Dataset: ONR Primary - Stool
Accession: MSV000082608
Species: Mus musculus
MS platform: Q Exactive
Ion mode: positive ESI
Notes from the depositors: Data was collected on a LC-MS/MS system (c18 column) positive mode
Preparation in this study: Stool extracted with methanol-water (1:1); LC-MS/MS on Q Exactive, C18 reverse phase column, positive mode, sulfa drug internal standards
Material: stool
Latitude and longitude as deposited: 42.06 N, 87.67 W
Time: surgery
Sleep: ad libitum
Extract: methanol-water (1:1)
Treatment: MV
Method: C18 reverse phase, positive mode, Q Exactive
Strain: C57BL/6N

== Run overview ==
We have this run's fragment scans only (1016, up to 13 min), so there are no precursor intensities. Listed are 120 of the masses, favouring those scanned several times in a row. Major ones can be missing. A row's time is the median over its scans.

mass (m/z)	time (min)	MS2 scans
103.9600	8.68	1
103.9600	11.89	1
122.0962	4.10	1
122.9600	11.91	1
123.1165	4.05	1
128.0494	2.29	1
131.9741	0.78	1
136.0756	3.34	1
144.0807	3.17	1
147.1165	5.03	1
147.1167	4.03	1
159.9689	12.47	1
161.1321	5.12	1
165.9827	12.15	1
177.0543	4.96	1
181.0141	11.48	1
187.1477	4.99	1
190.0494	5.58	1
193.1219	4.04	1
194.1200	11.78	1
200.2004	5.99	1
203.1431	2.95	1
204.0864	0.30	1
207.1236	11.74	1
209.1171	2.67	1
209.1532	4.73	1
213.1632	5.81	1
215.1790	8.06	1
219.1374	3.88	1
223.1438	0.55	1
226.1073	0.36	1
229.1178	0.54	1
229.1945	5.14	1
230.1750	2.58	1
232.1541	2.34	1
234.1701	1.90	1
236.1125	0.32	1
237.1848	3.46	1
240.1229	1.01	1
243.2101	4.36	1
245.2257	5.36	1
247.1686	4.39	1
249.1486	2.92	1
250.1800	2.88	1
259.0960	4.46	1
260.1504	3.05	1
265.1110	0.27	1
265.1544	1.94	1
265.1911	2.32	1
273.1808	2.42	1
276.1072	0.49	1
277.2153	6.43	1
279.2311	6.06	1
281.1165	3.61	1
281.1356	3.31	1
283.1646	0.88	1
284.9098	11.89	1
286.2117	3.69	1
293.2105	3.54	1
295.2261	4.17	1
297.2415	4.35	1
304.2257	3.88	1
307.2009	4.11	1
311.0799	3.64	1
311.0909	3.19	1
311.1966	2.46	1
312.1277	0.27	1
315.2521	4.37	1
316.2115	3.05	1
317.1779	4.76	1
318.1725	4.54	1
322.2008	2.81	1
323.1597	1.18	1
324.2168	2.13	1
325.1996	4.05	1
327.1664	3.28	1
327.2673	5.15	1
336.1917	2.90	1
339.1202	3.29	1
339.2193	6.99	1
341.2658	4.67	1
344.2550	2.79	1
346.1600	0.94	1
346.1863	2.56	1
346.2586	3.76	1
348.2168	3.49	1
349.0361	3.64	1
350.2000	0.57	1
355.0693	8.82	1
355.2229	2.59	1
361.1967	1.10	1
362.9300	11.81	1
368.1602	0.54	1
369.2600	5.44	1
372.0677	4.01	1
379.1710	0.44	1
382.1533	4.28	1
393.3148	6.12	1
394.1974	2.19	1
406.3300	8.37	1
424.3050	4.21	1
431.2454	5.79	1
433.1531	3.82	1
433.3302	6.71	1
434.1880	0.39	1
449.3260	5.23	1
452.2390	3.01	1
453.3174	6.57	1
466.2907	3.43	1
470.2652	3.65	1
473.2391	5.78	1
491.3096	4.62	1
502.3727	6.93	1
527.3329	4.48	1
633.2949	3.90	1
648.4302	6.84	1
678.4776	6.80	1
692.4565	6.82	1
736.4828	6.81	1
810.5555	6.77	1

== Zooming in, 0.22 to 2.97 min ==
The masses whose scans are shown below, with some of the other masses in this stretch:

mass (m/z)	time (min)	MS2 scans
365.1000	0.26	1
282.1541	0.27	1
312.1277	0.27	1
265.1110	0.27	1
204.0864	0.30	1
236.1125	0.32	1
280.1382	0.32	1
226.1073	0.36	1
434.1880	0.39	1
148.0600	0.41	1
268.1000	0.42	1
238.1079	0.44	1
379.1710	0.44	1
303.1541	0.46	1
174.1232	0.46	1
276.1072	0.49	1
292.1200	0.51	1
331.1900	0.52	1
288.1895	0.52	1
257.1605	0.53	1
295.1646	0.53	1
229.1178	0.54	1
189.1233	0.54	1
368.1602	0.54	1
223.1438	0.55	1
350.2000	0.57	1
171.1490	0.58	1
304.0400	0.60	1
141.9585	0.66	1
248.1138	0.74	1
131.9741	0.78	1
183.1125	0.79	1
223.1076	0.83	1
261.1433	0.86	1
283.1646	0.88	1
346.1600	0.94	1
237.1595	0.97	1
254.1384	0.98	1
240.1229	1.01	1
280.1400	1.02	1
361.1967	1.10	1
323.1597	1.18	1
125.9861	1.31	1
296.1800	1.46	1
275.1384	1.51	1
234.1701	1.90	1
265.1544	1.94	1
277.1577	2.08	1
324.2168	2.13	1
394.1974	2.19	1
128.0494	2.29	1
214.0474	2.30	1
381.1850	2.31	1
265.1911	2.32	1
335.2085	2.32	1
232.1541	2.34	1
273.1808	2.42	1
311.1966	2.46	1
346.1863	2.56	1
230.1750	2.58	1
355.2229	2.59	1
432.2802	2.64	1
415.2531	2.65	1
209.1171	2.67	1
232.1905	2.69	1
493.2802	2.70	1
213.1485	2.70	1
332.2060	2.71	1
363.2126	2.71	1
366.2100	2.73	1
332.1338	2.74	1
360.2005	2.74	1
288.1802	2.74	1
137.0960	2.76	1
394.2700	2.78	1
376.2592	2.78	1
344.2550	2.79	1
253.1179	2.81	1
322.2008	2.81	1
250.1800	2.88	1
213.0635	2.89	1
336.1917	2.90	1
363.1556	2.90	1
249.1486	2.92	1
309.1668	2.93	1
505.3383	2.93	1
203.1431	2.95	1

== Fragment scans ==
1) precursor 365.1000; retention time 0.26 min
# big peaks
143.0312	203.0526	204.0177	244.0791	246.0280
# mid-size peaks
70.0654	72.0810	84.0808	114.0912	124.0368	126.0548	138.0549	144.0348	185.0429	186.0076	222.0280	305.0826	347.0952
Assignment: By mass alone: 138.0549 C7H8NO2+, 126.0548 C6H8NO2+, 114.0912 C6H12NO+, 84.0808 C5H10N+, 72.0810 C4H10N+, 70.0654 C4H8N+. Formula: undetermined. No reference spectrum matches.

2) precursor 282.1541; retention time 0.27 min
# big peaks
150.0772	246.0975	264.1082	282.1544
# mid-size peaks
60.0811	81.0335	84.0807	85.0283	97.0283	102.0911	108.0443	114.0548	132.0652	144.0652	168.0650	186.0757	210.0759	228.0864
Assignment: Tentative composition C11H24NO7+. Another ion of the same compound would help confirm this.

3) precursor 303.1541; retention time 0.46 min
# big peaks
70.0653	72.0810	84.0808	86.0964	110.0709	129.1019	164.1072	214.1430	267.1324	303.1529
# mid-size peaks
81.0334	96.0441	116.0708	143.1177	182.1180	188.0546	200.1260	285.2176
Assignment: Tentative composition C13H23N2O6+. Another ion of the same compound would help confirm this.
Fragment ions:
70.0653: C4H8N+
72.0810: C4H10N+
81.0334: C5H5O+
84.0808: C5H10N+
86.0964: C5H12N+
96.0441: C5H6NO+
116.0708: C5H10NO2+
129.1019: C6H13N2O+
143.1177: C7H15N2O+
164.1072: C10H14NO+
182.1180: C10H16NO2+
188.0546: C7H10NO5+
214.1430: C11H20NO3+ (loss of C2H3NO3)
267.1324: C13H19N2O4+ (loss of 2 H2O)
303.1529: C13H23N2O6+ precursor

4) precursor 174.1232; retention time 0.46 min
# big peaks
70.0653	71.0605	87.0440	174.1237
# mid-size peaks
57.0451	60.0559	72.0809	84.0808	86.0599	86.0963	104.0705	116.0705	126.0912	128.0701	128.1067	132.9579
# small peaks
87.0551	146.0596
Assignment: C7H16N3O2+; most likely C7H15N3O2 as [M+H]+. No structure assigned.
Fragment ions:
57.0451: C2H5N2+
70.0653: C4H8N+
71.0605: C3H7N2+
72.0809: C4H10N+
84.0808: C5H10N+ (loss of C2H6N2O2)
86.0599: C4H8NO+ (loss of C3H8N2O)
86.0963: C5H12N+ (loss of C2H4N2O2)
87.0440: C4H7O2+ (loss of C3H9N3)
87.0551: C3H7N2O+ (loss of C4H9NO)
104.0705: C4H10NO2+ (loss of C3H6N2)
116.0705: C5H10NO2+ (loss of C2H6N2)
128.0701: C6H10NO2+ (loss of CH6N2)
174.1237: C7H16N3O2+ precursor
Chance of each structure for C7H15N3O2 [M+H]+:
0.21 CN=C(NC)NCCCC(=O)O (in silico)
0.79 none of these

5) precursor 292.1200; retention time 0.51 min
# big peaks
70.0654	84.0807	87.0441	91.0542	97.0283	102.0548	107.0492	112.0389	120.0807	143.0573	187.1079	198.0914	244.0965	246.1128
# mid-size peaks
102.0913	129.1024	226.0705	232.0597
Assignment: By mass alone: 120.0807 C8H10N+, 112.0389 C5H6NO2+, 107.0492 C7H7O+, 102.0913 C5H12NO+, 102.0548 C4H8NO2+, 97.0283 C5H5O2+, 91.0542 C7H7+, 87.0441 C4H7O2+, 84.0807 C5H10N+, 70.0654 C4H8N+. Commonly read as 120.0807 (phenylalanine immonium), 91.0542 (benzyl or tropylium), 84.0807 (lysine or pipecolate immonium), though other structures fit. Formula candidates: C14H19N3O2P+, score 0.25; C12H22NO5S+, score 0.12. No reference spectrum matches.

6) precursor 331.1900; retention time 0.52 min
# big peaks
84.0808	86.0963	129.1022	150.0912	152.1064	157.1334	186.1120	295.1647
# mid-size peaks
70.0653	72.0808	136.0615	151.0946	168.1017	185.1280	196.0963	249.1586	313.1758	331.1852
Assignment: By mass alone: 157.1334 C8H17N2O+, 150.0912 C9H12NO+, 129.1022 C6H13N2O+, 86.0963 C5H12N+, 84.0808 C5H10N+, 72.0808 C4H10N+, 70.0653 C4H8N+. Commonly read as 86.0963 (leucine or isoleucine immonium), 84.0808 (lysine or pipecolate immonium), 70.0653 (proline immonium), though other structures fit. Formula: undetermined. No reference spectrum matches.

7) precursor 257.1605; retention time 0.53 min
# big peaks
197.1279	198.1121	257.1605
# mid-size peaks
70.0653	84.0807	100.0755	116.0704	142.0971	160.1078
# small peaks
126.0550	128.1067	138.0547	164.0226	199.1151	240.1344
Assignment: C11H21N4O3+; most likely C11H20N4O3 as [M+H]+. No structure assigned.
Fragment ions:
70.0653: C4H8N+
84.0807: C5H10N+
100.0755: C5H10NO+
116.0704: C5H10NO2+
128.1067: C7H14NO+
138.0547: C7H8NO2+
142.0971: C6H12N3O+
160.1078: C6H14N3O2+ (loss of C5H7NO)
197.1279: C10H17N2O2+ (loss of CH4N2O)
198.1121: C10H16NO3+ (loss of CH5N3)
257.1605: C11H21N4O3+ precursor
Chance of each structure for C11H20N4O3 [M+H]+:
0.20 N=C(N)NCCCCC(=O)N1CCCC1C(=O)O (in silico)
0.80 none of these

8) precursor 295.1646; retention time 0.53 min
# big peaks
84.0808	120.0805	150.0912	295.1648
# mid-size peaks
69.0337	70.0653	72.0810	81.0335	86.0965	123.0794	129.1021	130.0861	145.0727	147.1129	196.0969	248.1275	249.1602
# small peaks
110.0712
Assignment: The ion is C15H23N2O4+.
Fragment ions:
69.0337: C4H5O+
70.0653: C4H8N+
72.0810: C4H10N+
81.0335: C5H5O+
84.0808: C5H10N+
86.0965: C5H12N+
120.0805: C8H10N+
123.0794: C8H11O+
129.1021: C6H13N2O+
130.0861: C6H12NO2+
147.1129: C6H15N2O2+
150.0912: C9H12NO+
196.0969: C10H14NO3+ (loss of C5H9NO)
248.1275: C14H18NO3+ (loss of CH5NO)
249.1602: C14H21N2O2+ (loss of CH2O2)
295.1648: C15H23N2O4+ precursor

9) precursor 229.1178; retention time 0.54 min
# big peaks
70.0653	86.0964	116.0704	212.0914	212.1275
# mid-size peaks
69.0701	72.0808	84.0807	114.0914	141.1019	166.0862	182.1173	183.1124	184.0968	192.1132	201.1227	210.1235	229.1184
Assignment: C10H17N2O4+; most likely C10H16N2O4 as [M+H]+. No structure assigned. Likely class: Carboxylic acids and derivatives.
Fragment ions:
69.0701: C5H9+
70.0653: C4H8N+
72.0808: C4H10N+
84.0807: C5H10N+
86.0964: C5H12N+
114.0914: C6H12NO+
116.0704: C5H10NO2+
141.1019: C7H13N2O+ (loss of C3H4O3)
166.0862: C9H12NO2+ (loss of CH5NO2)
183.1124: C9H15N2O2+ (loss of CH2O2)
184.0968: C9H14NO3+ (loss of CH3NO)
201.1227: C9H17N2O3+ (loss of CO)
212.0914: C10H14NO4+ (loss of NH3)
229.1184: C10H17N2O4+ precursor
Chance of each structure for C10H16N2O4 [M+H]+:
0.33 CC(CC(N)=O)C(=O)N1CCCC1C(=O)O
0.03 NC(=O)CCCC(=O)N1CCCC1C(=O)O (in silico)
0.64 none of these

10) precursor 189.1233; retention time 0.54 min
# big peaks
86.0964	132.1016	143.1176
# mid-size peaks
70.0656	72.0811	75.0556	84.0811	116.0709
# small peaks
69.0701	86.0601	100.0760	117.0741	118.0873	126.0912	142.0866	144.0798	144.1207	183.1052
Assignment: C8H17N2O3+; most likely C8H16N2O3 as [M+H]+. No structure assigned.
Fragment ions:
70.0656: C4H8N+
72.0811: C4H10N+
75.0556: C2H7N2O+
84.0811: C5H10N+
86.0964: C5H12N+
116.0709: C5H10NO2+ (loss of C3H7NO)
126.0912: C7H12NO+ (loss of CH5NO2)
132.1016: C6H14NO2+ (loss of C2H3NO)
143.1176: C7H15N2O+ (loss of CH2O2)
Chance of each structure for C8H16N2O3 [M+H]+:
0.15 Gly-Ile, CCC(C)C(NC(=O)CN)C(=O)O
0.12 Gly-Leu, CC(C)CC(NC(=O)CN)C(=O)O
0.73 none of these

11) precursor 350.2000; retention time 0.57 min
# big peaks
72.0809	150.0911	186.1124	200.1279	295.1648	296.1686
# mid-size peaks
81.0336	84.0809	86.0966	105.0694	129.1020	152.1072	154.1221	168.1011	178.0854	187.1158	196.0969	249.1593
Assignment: By mass alone: 152.1072 C9H14NO+, 150.0911 C9H12NO+, 129.1020 C6H13N2O+, 105.0694 C8H9+, 86.0966 C5H12N+, 84.0809 C5H10N+, 81.0336 C5H5O+, 72.0809 C4H10N+. Formula: undetermined. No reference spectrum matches.

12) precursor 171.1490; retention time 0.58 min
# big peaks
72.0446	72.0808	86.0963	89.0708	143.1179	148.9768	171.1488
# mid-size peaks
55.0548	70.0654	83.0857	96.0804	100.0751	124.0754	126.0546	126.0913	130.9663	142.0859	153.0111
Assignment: C9H19N2O+; most likely C9H18N2O as [M+H]+. No structure assigned.
Fragment ions:
55.0548: C4H7+
70.0654: C4H8N+
72.0446: C3H6NO+ (loss of C6H13N)
72.0808: C4H10N+ (loss of C5H9NO)
83.0857: C6H11+ (loss of C3H8N2O)
86.0963: C5H12N+ (loss of C4H7NO)
89.0708: C3H9N2O+ (loss of C6H10)
96.0804: C6H10N+ (loss of C3H9NO)
100.0751: C5H10NO+ (loss of C4H9N)
126.0913: C7H12NO+ (loss of C2H7N)
143.1179: C7H15N2O+ (loss of C2H4)
171.1488: C9H19N2O+ precursor

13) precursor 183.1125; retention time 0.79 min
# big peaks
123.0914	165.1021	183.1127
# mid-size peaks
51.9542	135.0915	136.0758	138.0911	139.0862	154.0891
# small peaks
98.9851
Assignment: The ion is C9H15N2O2+.
Fragment ions:
123.0914: C7H11N2+ (loss of C2H4O2)
135.0915: C8H11N2+ (loss of CH4O2)
136.0758: C8H10NO+ (loss of CH5NO)
138.0911: C8H12NO+ (loss of CH3NO)
139.0862: C7H11N2O+ (loss of C2H4O)
165.1021: C9H13N2O+ (loss of H2O)
183.1127: C9H15N2O2+ precursor

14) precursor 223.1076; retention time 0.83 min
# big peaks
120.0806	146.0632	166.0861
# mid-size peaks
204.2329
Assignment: [M+H]+ of C11H14N2O3; a weak lead is Glycyl-phenylalanine, NCC(=O)NC(Cc1ccccc1)C(=O)O or something close to it.
Fragment ions:
120.0806: C8H10N+
166.0861: C9H12NO2+ (loss of C2H3NO)

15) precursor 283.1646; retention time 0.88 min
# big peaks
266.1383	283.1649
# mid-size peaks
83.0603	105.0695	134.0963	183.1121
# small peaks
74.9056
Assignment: Tentative composition C14H23N2O4+.
Fragment ions:
83.0603: C4H7N2+
105.0695: C8H9+
134.0963: C9H12N+
183.1121: C9H15N2O2+
266.1383: C14H20NO4+ (loss of NH3)
283.1649: C14H23N2O4+ precursor

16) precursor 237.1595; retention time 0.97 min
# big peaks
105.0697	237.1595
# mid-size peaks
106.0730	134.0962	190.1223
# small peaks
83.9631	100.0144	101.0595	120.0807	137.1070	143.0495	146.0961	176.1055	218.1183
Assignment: The ion is C13H21N2O2+.
Fragment ions:
105.0697: C8H9+
134.0962: C9H12N+
137.1070: C8H13N2+
190.1223: C12H16NO+ (loss of CH5NO)
237.1595: C13H21N2O2+ precursor

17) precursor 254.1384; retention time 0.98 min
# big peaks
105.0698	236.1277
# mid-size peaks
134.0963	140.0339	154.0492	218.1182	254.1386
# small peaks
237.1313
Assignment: C13H20NO4+; most likely C13H19NO4 as [M+H]+. No structure assigned.
Fragment ions:
105.0698: C8H9+
134.0963: C9H12N+
140.0339: C6H6NO3+
154.0492: C7H8NO3+
218.1182: C13H16NO2+ (loss of 2 H2O)
236.1277: C13H18NO3+ (loss of H2O)
254.1386: C13H20NO4+ precursor

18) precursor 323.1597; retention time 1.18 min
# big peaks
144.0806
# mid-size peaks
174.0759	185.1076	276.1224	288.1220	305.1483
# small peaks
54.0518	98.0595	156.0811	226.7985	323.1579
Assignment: C16H23N2O5+; most likely C16H22N2O5 as [M+H]+. No structure assigned.
Fragment ions:
144.0806: C10H10N+
156.0811: C11H10N+
174.0759: C7H12NO4+
185.1076: C12H13N2+
276.1224: C15H18NO4+ (loss of CH5NO)
288.1220: C16H18NO4+ (loss of H2O + NH3)
305.1483: C16H21N2O4+ (loss of H2O)
323.1579: C16H23N2O5+ precursor
Chance of each structure for C16H22N2O5 [M+H]+:
0.07 OCC1OC(O)C(NCCc2c[nH]c3ccccc23)C(O)C1O (in silico)
0.06 NCCc1cn(C2OC(CO)C(O)C(O)C2O)c2ccccc12
0.03 OCC1OC(NCCc2c[nH]c3ccccc23)C(O)C(O)C1O (in silico)
0.84 none of these

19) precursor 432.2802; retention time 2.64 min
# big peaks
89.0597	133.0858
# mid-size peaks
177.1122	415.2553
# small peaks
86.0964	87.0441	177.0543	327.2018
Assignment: Likely Nonaethylene glycol, OCCOCCOCCOCCOCCOCCOCCOCCOCCO (C18H38O10, [M+NH4]+).
Fragment ions:
89.0597: C4H9O2+ (*CCOCCO)
133.0858: C6H13O3+ (*CCOCCOCCO)
177.1122: C8H17O4+ (*CCOCCOCCOCCO)
Chance of each structure for C18H38O10 [M+NH4]+:
0.87 Nonaethylene glycol, OCCOCCOCCOCCOCCOCCOCCOCCOCCO
0.13 none of these

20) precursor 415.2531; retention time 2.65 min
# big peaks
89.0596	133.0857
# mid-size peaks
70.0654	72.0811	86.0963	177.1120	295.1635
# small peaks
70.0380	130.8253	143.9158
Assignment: Elutes with scan 19, and the two masses fit one molecule, C18H38O10, as [M+NH4]+ there and [M+H]+ here. From this scan alone: By mass alone: 133.0857 C6H13O3+, 89.0596 C4H9O2+, 86.0963 C5H12N+, 72.0811 C4H10N+, 70.0654 C4H8N+. Commonly read as 133.0857 (polyethylene glycol unit), 89.0596 (polyethylene glycol unit), 86.0963 (leucine or isoleucine immonium), though other structures fit. Formula: undetermined. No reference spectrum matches.

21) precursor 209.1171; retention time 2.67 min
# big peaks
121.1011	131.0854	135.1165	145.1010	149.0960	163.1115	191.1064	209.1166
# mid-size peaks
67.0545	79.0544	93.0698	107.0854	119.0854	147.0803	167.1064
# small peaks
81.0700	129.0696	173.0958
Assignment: [M+H-H2O]+ of C12H18O4; a weak lead is 12-hydroxyjasmonic acid, O=C(O)CC1CCC(=O)C1CC=CCCO or something close to it.
Fragment ions:
67.0545: C5H7+
79.0544: C6H7+
93.0698: C7H9+
107.0854: C8H11+
119.0854: C9H11+ (loss of C3H6O3)
121.1011: C9H13+ (loss of C3H4O3)
129.0696: C10H9+
131.0854: C10H11+ (loss of C2H6O3)
135.1165: C10H15+ (loss of C2H2O3)
145.1010: C11H13+ (loss of CH2O2 + H2O)
147.0803: C10H11O+ (loss of C2H6O2)
149.0960: C10H13O+ (loss of C2H4O2)
163.1115: C11H15O+ (loss of CH2O2)
167.1064: C10H15O2+ (loss of C2H2O)
173.0958: C12H13O+ (loss of 2 H2O)
191.1064: C12H15O2+ (loss of H2O)
209.1166: C12H17O3+ precursor
Chance of each structure for C12H18O4 [M+H-H2O]+:
0.22 12-hydroxyjasmonic acid, O=C(O)CC1CCC(=O)C1CC=CCCO
0.06 4'-hydroxyjasmonic acid, CC(O)C=CCC1C(=O)CCC1CC(=O)O
0.72 none of these

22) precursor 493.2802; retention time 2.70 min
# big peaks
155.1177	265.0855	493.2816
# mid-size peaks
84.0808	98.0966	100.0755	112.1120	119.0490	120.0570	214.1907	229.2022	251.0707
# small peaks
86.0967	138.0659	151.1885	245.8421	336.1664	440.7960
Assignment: [M+H]+ of C28H36N4O4; a weak lead is O=C1C2c3cc(ccc3OC2c2ccc(O)cc2)C2CC(O)=NCCCN1CCCCNCCCN2 or something close to it.
Fragment ions:
84.0808: C5H10N+
86.0967: C5H12N+
98.0966: C6H12N+
100.0755: C5H10NO+
112.1120: C7H14N+
119.0490: C8H7O+
120.0570: C8H8O+•
138.0659: C6H8N3O+
155.1177: C8H15N2O+
214.1907: C11H24N3O+
229.2022: C11H25N4O+
251.0707: C16H11O3+
265.0855: C17H13O3+
493.2816: C28H37N4O4+ precursor
Chance of each structure for C28H36N4O4 [M+H]+:
0.35 O=C1C2c3cc(ccc3OC2c2ccc(O)cc2)C2CC(O)=NCCCN1CCCCNCCCN2
0.12 O=C1CC2NCCCNCCCCN(CCCN1)C(=O)C=Cc1ccc(O)c(c1)Oc1ccc2cc1
0.11 O=C1CC2NCCCNCCCCN(CCCN1)C(=O)C1c3c(cccc32)OC1c1ccc(O)cc1
0.06 O=C1CC2NCCCCNCCCN(CCCN1)C(=O)C1c3cc2ccc3OC1c1ccc(O)cc1
0.36 none of these

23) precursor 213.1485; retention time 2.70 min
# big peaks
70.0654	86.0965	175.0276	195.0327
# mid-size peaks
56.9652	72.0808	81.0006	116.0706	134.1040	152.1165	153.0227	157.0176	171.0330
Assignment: Formula: undetermined. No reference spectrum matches.

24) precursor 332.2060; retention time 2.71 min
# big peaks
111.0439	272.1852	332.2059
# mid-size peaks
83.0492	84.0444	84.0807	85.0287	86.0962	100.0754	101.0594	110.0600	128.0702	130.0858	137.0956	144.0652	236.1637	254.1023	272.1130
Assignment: Tentative composition C16H30NO6+.
Fragment ions:
83.0492: C5H7O+
84.0444: C4H6NO+
84.0807: C5H10N+
85.0287: C4H5O2+
86.0962: C5H12N+
100.0754: C5H10NO+
101.0594: C5H9O2+
110.0600: C6H8NO+
111.0439: C6H7O2+
128.0702: C6H10NO2+
130.0858: C6H12NO2+
137.0956: C9H13O+
144.0652: C6H10NO3+
236.1637: C14H22NO2+
272.1852: C14H26NO4+ (loss of C2H4O2)
332.2059: C16H30NO6+ precursor

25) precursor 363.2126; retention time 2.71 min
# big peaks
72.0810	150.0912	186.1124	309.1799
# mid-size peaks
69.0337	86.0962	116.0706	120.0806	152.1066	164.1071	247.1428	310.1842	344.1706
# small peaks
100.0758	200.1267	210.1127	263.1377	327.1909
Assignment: C16H31N2O7+; most likely C16H30N2O7 as [M+H]+. No structure assigned. This scan alone may not settle the call.
Fragment ions:
69.0337: C4H5O+
72.0810: C4H10N+
86.0962: C5H12N+
100.0758: C5H10NO+
116.0706: C5H10NO2+
120.0806: C8H10N+
150.0912: C9H12NO+
152.1066: C9H14NO+
164.1071: C10H14NO+
186.1124: C9H16NO3+
247.1428: C14H19N2O2+
263.1377: C14H19N2O3+
309.1799: C16H25N2O4+ (loss of 3 H2O)
327.1909: C16H27N2O5+ (loss of 2 H2O)

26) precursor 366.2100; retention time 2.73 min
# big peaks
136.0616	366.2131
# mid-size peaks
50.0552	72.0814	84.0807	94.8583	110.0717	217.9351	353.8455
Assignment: Tentative composition C17H28N5O4+.
Fragment ions:
72.0814: C4H10N+
84.0807: C5H10N+
110.0717: C5H8N3+
136.0616: C5H6N5+
366.2131: C17H28N5O4+ precursor

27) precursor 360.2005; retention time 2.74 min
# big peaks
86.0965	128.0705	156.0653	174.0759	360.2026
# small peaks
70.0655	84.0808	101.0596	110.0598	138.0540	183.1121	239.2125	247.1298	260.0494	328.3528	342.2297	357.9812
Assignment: C17H30NO7+; most likely C17H29NO7 as [M+H]+. No structure assigned.
Fragment ions:
86.0965: C5H12N+
101.0596: C5H9O2+
128.0705: C6H10NO2+
156.0653: C7H10NO3+
174.0759: C7H12NO4+
360.2026: C17H30NO7+ precursor

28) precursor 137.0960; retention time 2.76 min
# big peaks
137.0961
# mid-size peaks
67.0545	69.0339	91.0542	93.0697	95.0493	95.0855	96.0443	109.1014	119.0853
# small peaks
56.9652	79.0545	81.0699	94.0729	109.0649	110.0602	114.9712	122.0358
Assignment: The ion is C9H13O+.
Fragment ions:
67.0545: C5H7+ (loss of C4H6O)
69.0339: C4H5O+ (loss of C5H8)
79.0545: C6H7+ (loss of C3H6O)
81.0699: C6H9+ (loss of C3H4O)
91.0542: C7H7+ (loss of C2H6O)
93.0697: C7H9+ (loss of C2H4O)
95.0493: C6H7O+ (loss of C3H6)
95.0855: C7H11+ (loss of C2H2O)
109.0649: C7H9O+ (loss of C2H4)
109.1014: C8H13+ (loss of CO)
119.0853: C9H11+ (loss of H2O)
137.0961: C9H13O+ precursor

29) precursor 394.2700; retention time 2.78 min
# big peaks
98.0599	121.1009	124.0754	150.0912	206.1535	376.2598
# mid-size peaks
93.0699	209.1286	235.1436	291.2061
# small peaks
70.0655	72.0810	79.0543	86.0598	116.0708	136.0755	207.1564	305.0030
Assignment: Tentative composition C21H36N3O4+.
Fragment ions:
86.0598: C4H8NO+
93.0699: C7H9+
98.0599: C5H8NO+
121.1009: C9H13+
124.0754: C7H10NO+
150.0912: C9H12NO+
206.1535: C13H20NO+
209.1286: C11H17N2O2+
235.1436: C13H19N2O2+
291.2061: C17H27N2O2+
376.2598: C21H34N3O3+ (loss of H2O)

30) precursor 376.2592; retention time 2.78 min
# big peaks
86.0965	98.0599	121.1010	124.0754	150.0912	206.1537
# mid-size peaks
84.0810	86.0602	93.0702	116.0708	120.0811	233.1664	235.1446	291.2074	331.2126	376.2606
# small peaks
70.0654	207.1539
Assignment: Tentative composition C21H34N3O3+. Another ion of the same compound would help confirm this.
Fragment ions:
70.0654: C4H8N+
84.0810: C5H10N+
86.0602: C4H8NO+
86.0965: C5H12N+
93.0702: C7H9+
98.0599: C5H8NO+
116.0708: C5H10NO2+
120.0811: C8H10N+
121.1010: C9H13+
124.0754: C7H10NO+
150.0912: C9H12NO+
206.1537: C13H20NO+
235.1446: C13H19N2O2+
291.2074: C17H27N2O2+ (loss of C4H7NO)
376.2606: C21H34N3O3+ precursor

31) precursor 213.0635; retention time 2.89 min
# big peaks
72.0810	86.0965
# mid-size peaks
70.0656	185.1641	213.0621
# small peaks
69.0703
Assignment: Tentative composition C10H10N2NaO2+. Another ion of the same compound would help confirm this. Some main peaks are unassigned, so the spectrum may be mixed.

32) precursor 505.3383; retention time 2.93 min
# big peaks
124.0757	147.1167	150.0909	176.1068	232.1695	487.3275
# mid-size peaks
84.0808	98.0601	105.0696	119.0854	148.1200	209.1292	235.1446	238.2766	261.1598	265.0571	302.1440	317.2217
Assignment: Mass differences fit H2O to 487.3275. By mass alone: 147.1167 C11H15+, 124.0757 C7H10NO+, 119.0854 C9H11+, 105.0696 C8H9+, 98.0601 C5H8NO+, 84.0808 C5H10N+. Formula candidates: C30H46N2NaO3+, score 0.19; C27H45N4O5+, score 0.13. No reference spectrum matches.

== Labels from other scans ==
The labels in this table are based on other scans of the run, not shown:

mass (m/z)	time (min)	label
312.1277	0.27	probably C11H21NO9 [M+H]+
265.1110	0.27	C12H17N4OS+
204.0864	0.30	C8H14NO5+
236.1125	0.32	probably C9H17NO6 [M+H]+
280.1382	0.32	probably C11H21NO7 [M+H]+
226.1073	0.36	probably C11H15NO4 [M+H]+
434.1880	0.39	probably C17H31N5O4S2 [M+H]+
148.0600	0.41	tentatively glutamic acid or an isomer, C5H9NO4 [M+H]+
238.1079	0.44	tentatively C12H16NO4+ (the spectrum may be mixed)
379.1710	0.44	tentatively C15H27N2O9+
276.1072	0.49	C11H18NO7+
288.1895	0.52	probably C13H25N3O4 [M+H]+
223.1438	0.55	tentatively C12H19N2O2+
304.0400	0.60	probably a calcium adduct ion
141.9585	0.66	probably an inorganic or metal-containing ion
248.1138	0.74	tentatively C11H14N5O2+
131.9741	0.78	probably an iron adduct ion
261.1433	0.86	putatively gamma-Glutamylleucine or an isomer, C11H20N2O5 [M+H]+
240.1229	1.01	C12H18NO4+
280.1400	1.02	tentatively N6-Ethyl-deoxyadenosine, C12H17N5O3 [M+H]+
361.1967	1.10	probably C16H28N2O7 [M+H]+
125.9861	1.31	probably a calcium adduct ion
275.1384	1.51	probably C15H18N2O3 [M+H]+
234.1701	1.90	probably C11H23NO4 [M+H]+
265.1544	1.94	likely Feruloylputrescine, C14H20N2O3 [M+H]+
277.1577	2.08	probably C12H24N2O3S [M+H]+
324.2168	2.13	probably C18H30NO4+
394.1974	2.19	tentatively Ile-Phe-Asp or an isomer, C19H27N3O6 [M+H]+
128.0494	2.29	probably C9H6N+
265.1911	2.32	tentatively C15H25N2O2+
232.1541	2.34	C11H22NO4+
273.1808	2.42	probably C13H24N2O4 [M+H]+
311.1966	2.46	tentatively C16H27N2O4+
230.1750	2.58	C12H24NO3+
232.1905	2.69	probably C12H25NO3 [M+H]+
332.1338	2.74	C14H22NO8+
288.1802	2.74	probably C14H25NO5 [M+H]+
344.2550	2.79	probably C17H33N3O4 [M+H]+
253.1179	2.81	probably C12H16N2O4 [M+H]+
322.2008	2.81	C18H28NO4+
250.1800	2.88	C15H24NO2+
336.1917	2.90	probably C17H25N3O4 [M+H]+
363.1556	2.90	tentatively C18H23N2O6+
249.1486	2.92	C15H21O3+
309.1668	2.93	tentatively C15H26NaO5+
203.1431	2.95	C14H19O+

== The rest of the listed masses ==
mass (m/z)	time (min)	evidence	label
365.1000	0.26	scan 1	not assigned
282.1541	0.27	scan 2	tentatively C11H24NO7+
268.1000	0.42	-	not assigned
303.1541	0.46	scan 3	tentatively C13H23N2O6+
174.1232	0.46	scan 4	probably C7H15N3O2 [M+H]+
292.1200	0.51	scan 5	not assigned
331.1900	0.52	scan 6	not assigned
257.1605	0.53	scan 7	probably C11H20N4O3 [M+H]+
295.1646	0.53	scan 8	C15H23N2O4+
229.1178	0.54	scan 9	probably C10H16N2O4 [M+H]+
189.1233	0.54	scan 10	probably C8H16N2O3 [M+H]+
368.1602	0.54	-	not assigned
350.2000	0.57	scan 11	not assigned
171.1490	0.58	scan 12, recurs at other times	probably C9H18N2O [M+H]+ (perhaps background, or a peak's tail)
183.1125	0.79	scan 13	C9H15N2O2+
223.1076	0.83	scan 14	tentatively Glycyl-phenylalanine or an isomer, C11H14N2O3 [M+H]+
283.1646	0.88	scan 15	tentatively C14H23N2O4+
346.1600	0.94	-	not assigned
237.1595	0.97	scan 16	C13H21N2O2+
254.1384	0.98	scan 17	probably C13H19NO4 [M+H]+
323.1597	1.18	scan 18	probably C16H22N2O5 [M+H]+
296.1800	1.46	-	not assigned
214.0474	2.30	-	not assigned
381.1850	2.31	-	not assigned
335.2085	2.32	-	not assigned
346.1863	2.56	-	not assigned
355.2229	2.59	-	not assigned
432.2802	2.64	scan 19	likely Nonaethylene glycol, C18H38O10 [M+NH4]+, usually a lab contaminant
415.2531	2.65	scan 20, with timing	probably [M+H]+ of the molecule that gives 432.2802 (likely Nonaethylene glycol), usually a lab contaminant
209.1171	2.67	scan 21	tentatively 12-hydroxyjasmonic acid or an isomer, C12H18O4 [M+H-H2O]+
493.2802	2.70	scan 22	tentatively O=C1C2c3cc(ccc3OC2c2ccc(O)cc2)C2CC(O)=NCCCN1CCCCNCCCN2 or an isomer, C28H36N4O4 [M+H]+
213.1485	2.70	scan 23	not assigned
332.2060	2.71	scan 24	tentatively C16H30NO6+
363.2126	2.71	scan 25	probably C16H30N2O7 [M+H]+
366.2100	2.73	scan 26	tentatively C17H28N5O4+
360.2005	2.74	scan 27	probably C17H29NO7 [M+H]+
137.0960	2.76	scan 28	C9H13O+
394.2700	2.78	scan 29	tentatively C21H36N3O4+
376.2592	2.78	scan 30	tentatively C21H34N3O3+
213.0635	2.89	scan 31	tentatively C10H10N2NaO2+ (the spectrum may be mixed)
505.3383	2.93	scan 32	not assigned

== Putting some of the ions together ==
- At 2.64 min, 2 masses probably come from one molecule, likely Nonaethylene glycol (C18H38O10), usually a lab contaminant: 432.2802 [M+NH4]+ and 415.2531 [M+H]+.